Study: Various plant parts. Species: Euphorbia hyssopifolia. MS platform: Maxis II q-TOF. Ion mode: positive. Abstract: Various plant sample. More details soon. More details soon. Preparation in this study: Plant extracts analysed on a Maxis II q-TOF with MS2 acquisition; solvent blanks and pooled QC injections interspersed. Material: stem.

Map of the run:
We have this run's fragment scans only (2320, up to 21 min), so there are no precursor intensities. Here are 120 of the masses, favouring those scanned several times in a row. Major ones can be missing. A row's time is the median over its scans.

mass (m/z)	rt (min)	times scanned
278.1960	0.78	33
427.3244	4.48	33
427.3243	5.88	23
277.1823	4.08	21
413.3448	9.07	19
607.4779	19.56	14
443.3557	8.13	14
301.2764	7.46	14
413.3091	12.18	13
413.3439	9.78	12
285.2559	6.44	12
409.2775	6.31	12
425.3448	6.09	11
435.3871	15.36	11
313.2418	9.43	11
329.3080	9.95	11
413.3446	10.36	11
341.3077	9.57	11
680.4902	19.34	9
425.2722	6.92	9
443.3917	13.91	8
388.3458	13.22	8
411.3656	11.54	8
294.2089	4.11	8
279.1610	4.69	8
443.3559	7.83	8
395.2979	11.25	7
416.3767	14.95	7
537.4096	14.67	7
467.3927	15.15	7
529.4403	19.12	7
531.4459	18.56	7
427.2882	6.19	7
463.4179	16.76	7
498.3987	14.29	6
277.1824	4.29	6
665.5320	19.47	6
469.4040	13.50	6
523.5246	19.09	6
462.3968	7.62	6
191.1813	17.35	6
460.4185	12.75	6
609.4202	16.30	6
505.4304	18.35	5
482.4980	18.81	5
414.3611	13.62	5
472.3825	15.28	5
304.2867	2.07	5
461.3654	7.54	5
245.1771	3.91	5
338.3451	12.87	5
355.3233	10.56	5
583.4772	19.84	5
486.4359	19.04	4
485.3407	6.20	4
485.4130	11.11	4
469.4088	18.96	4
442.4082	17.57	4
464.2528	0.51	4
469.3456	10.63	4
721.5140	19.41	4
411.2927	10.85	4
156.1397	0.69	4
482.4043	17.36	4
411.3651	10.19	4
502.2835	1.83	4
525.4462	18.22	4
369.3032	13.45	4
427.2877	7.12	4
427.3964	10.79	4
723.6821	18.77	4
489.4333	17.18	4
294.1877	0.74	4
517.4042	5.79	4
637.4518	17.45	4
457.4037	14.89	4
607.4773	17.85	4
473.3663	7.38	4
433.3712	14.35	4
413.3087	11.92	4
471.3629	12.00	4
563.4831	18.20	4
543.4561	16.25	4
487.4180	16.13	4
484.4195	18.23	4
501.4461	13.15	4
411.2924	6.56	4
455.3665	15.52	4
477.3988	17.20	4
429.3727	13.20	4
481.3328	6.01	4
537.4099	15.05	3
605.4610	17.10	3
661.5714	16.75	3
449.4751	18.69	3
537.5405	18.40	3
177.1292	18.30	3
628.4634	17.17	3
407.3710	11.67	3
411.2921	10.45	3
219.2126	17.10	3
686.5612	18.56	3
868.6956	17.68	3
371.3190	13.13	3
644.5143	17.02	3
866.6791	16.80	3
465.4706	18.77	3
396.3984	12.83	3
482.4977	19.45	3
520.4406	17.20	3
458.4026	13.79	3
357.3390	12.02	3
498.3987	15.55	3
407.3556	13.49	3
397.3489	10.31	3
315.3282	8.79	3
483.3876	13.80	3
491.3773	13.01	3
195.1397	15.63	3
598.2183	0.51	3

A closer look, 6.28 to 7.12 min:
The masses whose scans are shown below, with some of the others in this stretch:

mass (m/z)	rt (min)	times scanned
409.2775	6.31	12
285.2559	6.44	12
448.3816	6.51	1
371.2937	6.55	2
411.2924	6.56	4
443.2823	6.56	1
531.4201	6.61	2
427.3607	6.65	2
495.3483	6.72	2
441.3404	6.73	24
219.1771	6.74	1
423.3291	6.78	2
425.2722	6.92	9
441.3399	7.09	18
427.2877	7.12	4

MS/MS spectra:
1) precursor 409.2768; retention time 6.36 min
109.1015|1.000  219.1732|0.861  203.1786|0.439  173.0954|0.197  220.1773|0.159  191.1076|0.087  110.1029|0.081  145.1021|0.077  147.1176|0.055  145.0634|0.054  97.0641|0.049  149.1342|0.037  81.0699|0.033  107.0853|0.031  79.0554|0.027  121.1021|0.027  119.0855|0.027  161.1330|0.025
Tentative composition C27H37O3+. Estimated probability 0.70.
Assigned peaks: 97.0641 C6H9O+ | 109.1015 C8H13+ | 145.1021 C11H13+ | 173.0954 C12H13O+ | 219.1732 C15H23O+

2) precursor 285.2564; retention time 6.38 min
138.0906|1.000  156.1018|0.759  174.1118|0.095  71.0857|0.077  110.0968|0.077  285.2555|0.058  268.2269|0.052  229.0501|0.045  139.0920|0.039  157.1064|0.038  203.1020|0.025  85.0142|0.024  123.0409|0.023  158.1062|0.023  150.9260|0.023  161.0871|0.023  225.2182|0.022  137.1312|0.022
C16H33N2O2+; most likely C16H29NO2 as [M+NH4]+. No structure assigned. Estimated probability 0.91.
Assigned peaks: 71.0857 C5H11+ | 110.0968 C7H12N+ | 138.0906 C8H12NO+ | 156.1018 C8H14NO2+ | 268.2269 C16H30NO2+ | 285.2555 C16H33N2O2+ precursor
Structure candidates for C16H29NO2 [M+NH4]+, most likely first: 0.14 CCCCCCCCOC(=O)CCCCCCC#N (in silico) | 0.05 CCCCC(CC)COC(=O)CCCCCCC#N (in silico) | 0.81 something else

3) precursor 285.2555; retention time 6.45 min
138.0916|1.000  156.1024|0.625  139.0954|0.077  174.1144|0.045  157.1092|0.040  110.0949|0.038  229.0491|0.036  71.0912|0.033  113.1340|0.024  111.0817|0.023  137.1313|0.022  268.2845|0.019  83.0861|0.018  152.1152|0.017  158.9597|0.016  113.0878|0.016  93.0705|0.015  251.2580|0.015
C16H33N2O2+; most likely C16H29NO2 as [M+NH4]+. No structure assigned. Estimated probability 0.93.
Assigned peaks: 138.0916 C8H12NO+ | 156.1024 C8H14NO2+
Structure candidates for C16H29NO2 [M+NH4]+, most likely first: 0.14 CCCCCCCCOC(=O)CCCCCCC#N (in silico) | 0.05 CCCCC(CC)COC(=O)CCCCCCC#N (in silico) | 0.81 something else

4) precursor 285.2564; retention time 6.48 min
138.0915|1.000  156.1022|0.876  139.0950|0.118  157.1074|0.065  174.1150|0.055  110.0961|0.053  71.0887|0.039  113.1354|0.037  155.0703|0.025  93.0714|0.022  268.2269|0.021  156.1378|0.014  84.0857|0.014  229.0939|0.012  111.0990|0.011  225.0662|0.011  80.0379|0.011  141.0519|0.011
C16H33N2O2+; most likely C16H29NO2 as [M+NH4]+. No structure assigned. Estimated probability 0.94.
Assigned peaks: 110.0961 C7H12N+ | 138.0915 C8H12NO+ | 156.1022 C8H14NO2+
Structure candidates for C16H29NO2 [M+NH4]+, most likely first: 0.14 CCCCCCCCOC(=O)CCCCCCC#N (in silico) | 0.05 CCCCC(CC)COC(=O)CCCCCCC#N (in silico) | 0.81 something else

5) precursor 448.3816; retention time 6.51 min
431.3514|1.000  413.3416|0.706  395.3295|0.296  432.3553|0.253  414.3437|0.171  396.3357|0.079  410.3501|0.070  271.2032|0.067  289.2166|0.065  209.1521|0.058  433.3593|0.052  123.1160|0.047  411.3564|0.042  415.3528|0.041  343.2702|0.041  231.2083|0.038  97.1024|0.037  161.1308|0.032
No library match. Ranked ion formulas (unconfirmed): C28H50NO3+ 0.91. Under C28H50NO3+: assigned product ions: 431.3514 C28H47O3+, 413.3416 C28H45O2+, 395.3295 C28H43O+, 289.2166 C19H29O2+. Precursor loses NH3 to 431.3514, H2O + NH3 to 413.3416.

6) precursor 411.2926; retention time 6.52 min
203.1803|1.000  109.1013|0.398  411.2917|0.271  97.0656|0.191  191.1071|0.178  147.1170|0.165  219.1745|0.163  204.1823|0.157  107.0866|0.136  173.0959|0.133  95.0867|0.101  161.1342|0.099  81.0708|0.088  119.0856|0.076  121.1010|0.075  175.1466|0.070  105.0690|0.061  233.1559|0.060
Ion formula C27H39O3+; adduct and structure open. Estimated probability 0.99. Likely class: Prenol lipids.
Assigned peaks: 81.0708 C6H9+ | 97.0656 C6H9O+ | 105.0690 C8H9+ | 109.1013 C8H13+ | 119.0856 C9H11+ | 173.0959 C12H13O+ | 191.1071 C12H15O2+ | 219.1745 C15H23O+ | 411.2917 C27H39O3+ precursor

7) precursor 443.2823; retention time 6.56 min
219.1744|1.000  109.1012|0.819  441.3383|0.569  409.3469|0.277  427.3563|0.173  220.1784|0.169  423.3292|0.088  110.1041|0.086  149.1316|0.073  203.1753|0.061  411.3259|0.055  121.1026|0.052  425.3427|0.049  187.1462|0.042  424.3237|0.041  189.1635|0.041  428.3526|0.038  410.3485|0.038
Tentative composition C27H39O5+. Estimated probability 0.85.
Assigned peaks: 109.1012 C8H13+ | 189.1635 C14H21+ | 219.1744 C15H23O+

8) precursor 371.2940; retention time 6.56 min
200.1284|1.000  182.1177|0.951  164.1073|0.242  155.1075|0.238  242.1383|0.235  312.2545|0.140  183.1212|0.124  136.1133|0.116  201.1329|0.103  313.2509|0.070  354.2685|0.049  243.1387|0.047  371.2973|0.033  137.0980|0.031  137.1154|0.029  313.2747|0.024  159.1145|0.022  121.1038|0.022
C20H39N2O4+; most likely C20H35NO4 as [M+NH4]+. No structure assigned. Estimated probability 0.97. Likely class: Fatty Acyls.
Assigned peaks: 155.1075 C9H15O2+ | 164.1073 C10H14NO+ | 182.1177 C10H16NO2+ | 200.1284 C10H18NO3+ | 242.1383 C12H20NO4+ | 312.2545 C18H34NO3+

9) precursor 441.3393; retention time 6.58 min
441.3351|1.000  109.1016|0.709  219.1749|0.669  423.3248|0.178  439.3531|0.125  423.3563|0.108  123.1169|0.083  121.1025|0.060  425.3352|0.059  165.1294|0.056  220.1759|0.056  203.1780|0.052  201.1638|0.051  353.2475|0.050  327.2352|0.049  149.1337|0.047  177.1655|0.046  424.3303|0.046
C29H45O3+; most likely C29H44O3 as [M+H]+. No structure assigned. Estimated probability 0.76.
Assigned peaks: 109.1016 C8H13+ | 201.1638 C15H21+ | 219.1749 C15H23O+ | 353.2475 C24H33O2+ | 423.3248 C29H43O2+ | 441.3351 C29H45O3+ precursor

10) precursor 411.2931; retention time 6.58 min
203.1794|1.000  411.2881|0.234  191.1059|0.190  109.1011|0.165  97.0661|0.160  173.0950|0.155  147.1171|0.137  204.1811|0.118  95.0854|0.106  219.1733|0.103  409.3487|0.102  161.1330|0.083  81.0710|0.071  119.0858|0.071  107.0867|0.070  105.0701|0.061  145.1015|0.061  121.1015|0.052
Ion formula C27H39O3+; adduct and structure open. Estimated probability 0.99. Likely class: Prenol lipids.
Assigned peaks: 95.0854 C7H11+ | 105.0701 C8H9+ | 109.1011 C8H13+ | 119.0858 C9H11+ | 145.1015 C11H13+ | 161.1330 C12H17+ | 191.1059 C12H15O2+ | 219.1733 C15H23O+ | 411.2881 C27H39O3+ precursor

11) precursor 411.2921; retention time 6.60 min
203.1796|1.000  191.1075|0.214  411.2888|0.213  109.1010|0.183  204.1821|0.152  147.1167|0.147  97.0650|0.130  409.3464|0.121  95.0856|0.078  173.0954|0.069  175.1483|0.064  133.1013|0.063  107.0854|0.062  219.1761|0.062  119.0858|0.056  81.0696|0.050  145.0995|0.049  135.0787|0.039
Ion formula C27H39O3+; adduct and structure open. Estimated probability 0.99. Likely class: Prenol lipids.
Assigned peaks: 81.0696 C6H9+ | 95.0856 C7H11+ | 97.0650 C6H9O+ | 107.0854 C8H11+ | 109.1010 C8H13+ | 119.0858 C9H11+ | 133.1013 C10H13+ | 173.0954 C12H13O+ | 175.1483 C13H19+ | 191.1075 C12H15O2+ | 411.2888 C27H39O3+ precursor

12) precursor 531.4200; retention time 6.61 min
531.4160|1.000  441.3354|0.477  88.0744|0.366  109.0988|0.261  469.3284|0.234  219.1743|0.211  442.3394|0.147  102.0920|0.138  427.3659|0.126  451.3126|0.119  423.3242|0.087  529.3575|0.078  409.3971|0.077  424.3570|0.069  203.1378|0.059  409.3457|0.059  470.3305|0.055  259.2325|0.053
Tentative composition C32H55N2O4+. This ion alone may not settle the call.

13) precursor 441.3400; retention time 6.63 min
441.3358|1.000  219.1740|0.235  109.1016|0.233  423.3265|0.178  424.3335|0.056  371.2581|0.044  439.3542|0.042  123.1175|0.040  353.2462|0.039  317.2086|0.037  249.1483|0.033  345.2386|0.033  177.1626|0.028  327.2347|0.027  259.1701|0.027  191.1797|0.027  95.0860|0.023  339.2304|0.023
Ion formula C29H45O3+; adduct and structure open. Estimated probability 1.00.
Assigned peaks: 95.0860 C7H11+ | 109.1016 C8H13+ | 191.1797 C14H23+ | 219.1740 C15H23O+ | 249.1483 C15H21O3+ | 259.1701 C17H23O2+ | 339.2304 C23H31O2+ | 353.2462 C24H33O2+ | 371.2581 C24H35O3+ | 423.3265 C29H43O2+ | 424.3335 C29H44O2+• | 441.3358 C29H45O3+ precursor

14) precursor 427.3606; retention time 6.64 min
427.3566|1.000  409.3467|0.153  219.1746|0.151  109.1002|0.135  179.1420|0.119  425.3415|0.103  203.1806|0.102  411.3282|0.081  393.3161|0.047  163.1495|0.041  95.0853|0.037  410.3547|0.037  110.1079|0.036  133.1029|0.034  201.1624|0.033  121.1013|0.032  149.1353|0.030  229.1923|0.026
Tentative composition C29H47O2+. This spectrum alone may not be enough to confirm it.

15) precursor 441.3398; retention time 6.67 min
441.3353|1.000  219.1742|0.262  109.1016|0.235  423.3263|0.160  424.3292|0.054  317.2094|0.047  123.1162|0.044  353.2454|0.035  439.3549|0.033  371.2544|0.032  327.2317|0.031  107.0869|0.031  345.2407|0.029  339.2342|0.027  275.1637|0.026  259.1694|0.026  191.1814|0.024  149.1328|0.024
Ion formula C29H45O3+; adduct and structure open. Estimated probability 1.00.
Assigned peaks: 109.1016 C8H13+ | 219.1742 C15H23O+ | 259.1694 C17H23O2+ | 275.1637 C17H23O3+ | 327.2317 C22H31O2+ | 345.2407 C22H33O3+ | 423.3263 C29H43O2+ | 441.3353 C29H45O3+ precursor

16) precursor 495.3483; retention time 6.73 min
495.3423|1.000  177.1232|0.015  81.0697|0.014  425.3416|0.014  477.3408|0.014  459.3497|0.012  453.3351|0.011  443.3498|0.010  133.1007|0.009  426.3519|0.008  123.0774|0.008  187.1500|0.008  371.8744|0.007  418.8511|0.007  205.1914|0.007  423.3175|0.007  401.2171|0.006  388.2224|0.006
Tentative composition C30H48NaO4+.

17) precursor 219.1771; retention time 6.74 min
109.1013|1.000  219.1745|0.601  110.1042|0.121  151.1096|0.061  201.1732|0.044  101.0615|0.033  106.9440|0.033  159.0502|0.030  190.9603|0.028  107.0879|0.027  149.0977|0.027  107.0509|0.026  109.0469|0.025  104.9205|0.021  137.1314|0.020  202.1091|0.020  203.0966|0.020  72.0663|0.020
Tentative composition C15H23O+. Possibly formed in the source. Estimated probability 0.66.
Assigned peaks: 109.1013 C8H13+ | 219.1745 C15H23O+ precursor

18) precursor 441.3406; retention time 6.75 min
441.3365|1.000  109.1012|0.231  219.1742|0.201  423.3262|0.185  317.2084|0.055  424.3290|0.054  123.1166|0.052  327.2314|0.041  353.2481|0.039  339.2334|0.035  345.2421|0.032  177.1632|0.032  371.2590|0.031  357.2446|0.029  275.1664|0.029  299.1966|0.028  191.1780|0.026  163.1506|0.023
Ion formula C29H45O3+; adduct and structure open. Estimated probability 1.00.
Assigned peaks: 109.1012 C8H13+ | 177.1632 C13H21+ | 219.1742 C15H23O+ | 327.2314 C22H31O2+ | 339.2334 C23H31O2+ | 345.2421 C22H33O3+ | 353.2481 C24H33O2+ | 371.2590 C24H35O3+ | 423.3262 C29H43O2+ | 441.3365 C29H45O3+ precursor

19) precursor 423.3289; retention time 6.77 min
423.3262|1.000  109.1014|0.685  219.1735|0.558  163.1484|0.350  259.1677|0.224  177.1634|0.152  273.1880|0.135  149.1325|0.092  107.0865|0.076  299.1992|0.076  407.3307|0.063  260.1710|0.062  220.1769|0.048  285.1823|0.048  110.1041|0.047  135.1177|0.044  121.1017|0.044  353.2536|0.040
Tentative composition C29H43O2+. Estimated probability 0.81.
Assigned peaks: 109.1014 C8H13+ | 177.1634 C13H21+ | 219.1735 C15H23O+ | 299.1992 C20H27O2+ | 423.3262 C29H43O2+ precursor
Structure candidates for C29H42O2 [M+H]+, most likely first: 0.05 CC(C)(C)C1=CC(=Cc2cc(C(C)(C)C)c(O)c(C(C)(C)C)c2)C=C(C(C)(C)C)C1=O | 0.05 CC1(C)CCC2=C(C1)C1=CC(=O)C3C4(C)CCCC(C)(C)C4CCC3(C)C1(C)CC2=O (in silico) | 0.90 something else

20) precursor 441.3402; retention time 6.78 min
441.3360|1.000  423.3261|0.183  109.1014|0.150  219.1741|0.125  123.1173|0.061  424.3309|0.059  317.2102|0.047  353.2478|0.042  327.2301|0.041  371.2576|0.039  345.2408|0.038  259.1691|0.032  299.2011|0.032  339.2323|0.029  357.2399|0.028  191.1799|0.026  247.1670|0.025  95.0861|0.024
Ion formula C29H45O3+; adduct and structure open. Estimated probability 0.99.
Assigned peaks: 95.0861 C7H11+ | 109.1014 C8H13+ | 191.1799 C14H23+ | 219.1741 C15H23O+ | 259.1691 C17H23O2+ | 299.2011 C20H27O2+ | 317.2102 C20H29O3+ | 339.2323 C23H31O2+ | 345.2408 C22H33O3+ | 353.2478 C24H33O2+ | 371.2576 C24H35O3+ | 423.3261 C29H43O2+ | 441.3360 C29H45O3+ precursor

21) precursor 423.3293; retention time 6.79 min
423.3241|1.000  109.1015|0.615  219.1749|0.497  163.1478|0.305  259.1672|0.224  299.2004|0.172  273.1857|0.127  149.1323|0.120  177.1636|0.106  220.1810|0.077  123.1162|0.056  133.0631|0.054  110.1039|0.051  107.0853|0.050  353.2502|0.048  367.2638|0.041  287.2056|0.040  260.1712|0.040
Tentative composition C29H43O2+. Estimated probability 0.81.
Assigned peaks: 107.0853 C8H11+ | 109.1015 C8H13+ | 177.1636 C13H21+ | 219.1749 C15H23O+ | 273.1857 C18H25O2+ | 299.2004 C20H27O2+ | 367.2638 C25H35O2+ | 423.3241 C29H43O2+ precursor

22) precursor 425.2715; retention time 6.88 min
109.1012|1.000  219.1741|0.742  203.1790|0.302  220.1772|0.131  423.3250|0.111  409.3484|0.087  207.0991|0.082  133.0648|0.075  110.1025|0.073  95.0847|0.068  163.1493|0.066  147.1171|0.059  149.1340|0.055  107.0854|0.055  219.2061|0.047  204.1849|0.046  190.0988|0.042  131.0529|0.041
Tentative composition C27H37O4+. Estimated probability 0.59.
Assigned peaks: 95.0847 C7H11+ | 107.0854 C8H11+ | 109.1012 C8H13+ | 133.0648 C9H9O+ | 219.1741 C15H23O+

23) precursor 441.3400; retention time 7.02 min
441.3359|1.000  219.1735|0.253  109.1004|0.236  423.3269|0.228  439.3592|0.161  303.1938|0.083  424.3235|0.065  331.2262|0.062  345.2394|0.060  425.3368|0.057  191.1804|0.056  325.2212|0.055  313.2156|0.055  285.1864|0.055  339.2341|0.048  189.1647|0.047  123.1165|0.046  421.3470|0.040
C29H45O3+; most likely C29H44O3 as [M+H]+. No structure assigned. Estimated probability 0.78.
Assigned peaks: 109.1004 C8H13+ | 189.1647 C14H21+ | 219.1735 C15H23O+ | 313.2156 C21H29O2+ | 331.2262 C21H31O3+ | 423.3269 C29H43O2+ | 441.3359 C29H45O3+ precursor

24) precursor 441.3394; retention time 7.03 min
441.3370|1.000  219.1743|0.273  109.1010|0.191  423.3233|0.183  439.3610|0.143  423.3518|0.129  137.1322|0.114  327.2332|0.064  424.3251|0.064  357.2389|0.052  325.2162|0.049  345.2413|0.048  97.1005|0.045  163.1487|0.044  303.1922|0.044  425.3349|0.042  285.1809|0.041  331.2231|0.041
C29H45O3+; most likely C29H44O3 as [M+H]+. No structure assigned.

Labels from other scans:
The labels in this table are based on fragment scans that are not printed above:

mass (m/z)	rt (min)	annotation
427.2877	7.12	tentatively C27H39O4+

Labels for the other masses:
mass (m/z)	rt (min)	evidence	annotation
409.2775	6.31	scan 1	tentatively C27H37O3+
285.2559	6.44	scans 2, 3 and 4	probably C16H29NO2 [M+NH4]+
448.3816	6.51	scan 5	unknown
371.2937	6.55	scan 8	probably C20H35NO4 [M+NH4]+
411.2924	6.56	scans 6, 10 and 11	C27H39O3+
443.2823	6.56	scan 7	tentatively C27H39O5+
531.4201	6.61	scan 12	tentatively C32H55N2O4+
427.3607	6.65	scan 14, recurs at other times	tentatively C29H47O2+ (perhaps background, or a peak's tail)
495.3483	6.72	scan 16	tentatively C30H48NaO4+
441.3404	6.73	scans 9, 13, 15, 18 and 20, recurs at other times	probably C29H44O3 [M+H]+ (perhaps background, or a peak's tail)
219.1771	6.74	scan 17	tentatively C15H23O+
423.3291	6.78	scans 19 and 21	tentatively C29H43O2+
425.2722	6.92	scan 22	tentatively C27H37O4+
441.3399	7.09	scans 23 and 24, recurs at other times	probably C29H44O3 [M+H]+ (perhaps background, or a peak's tail)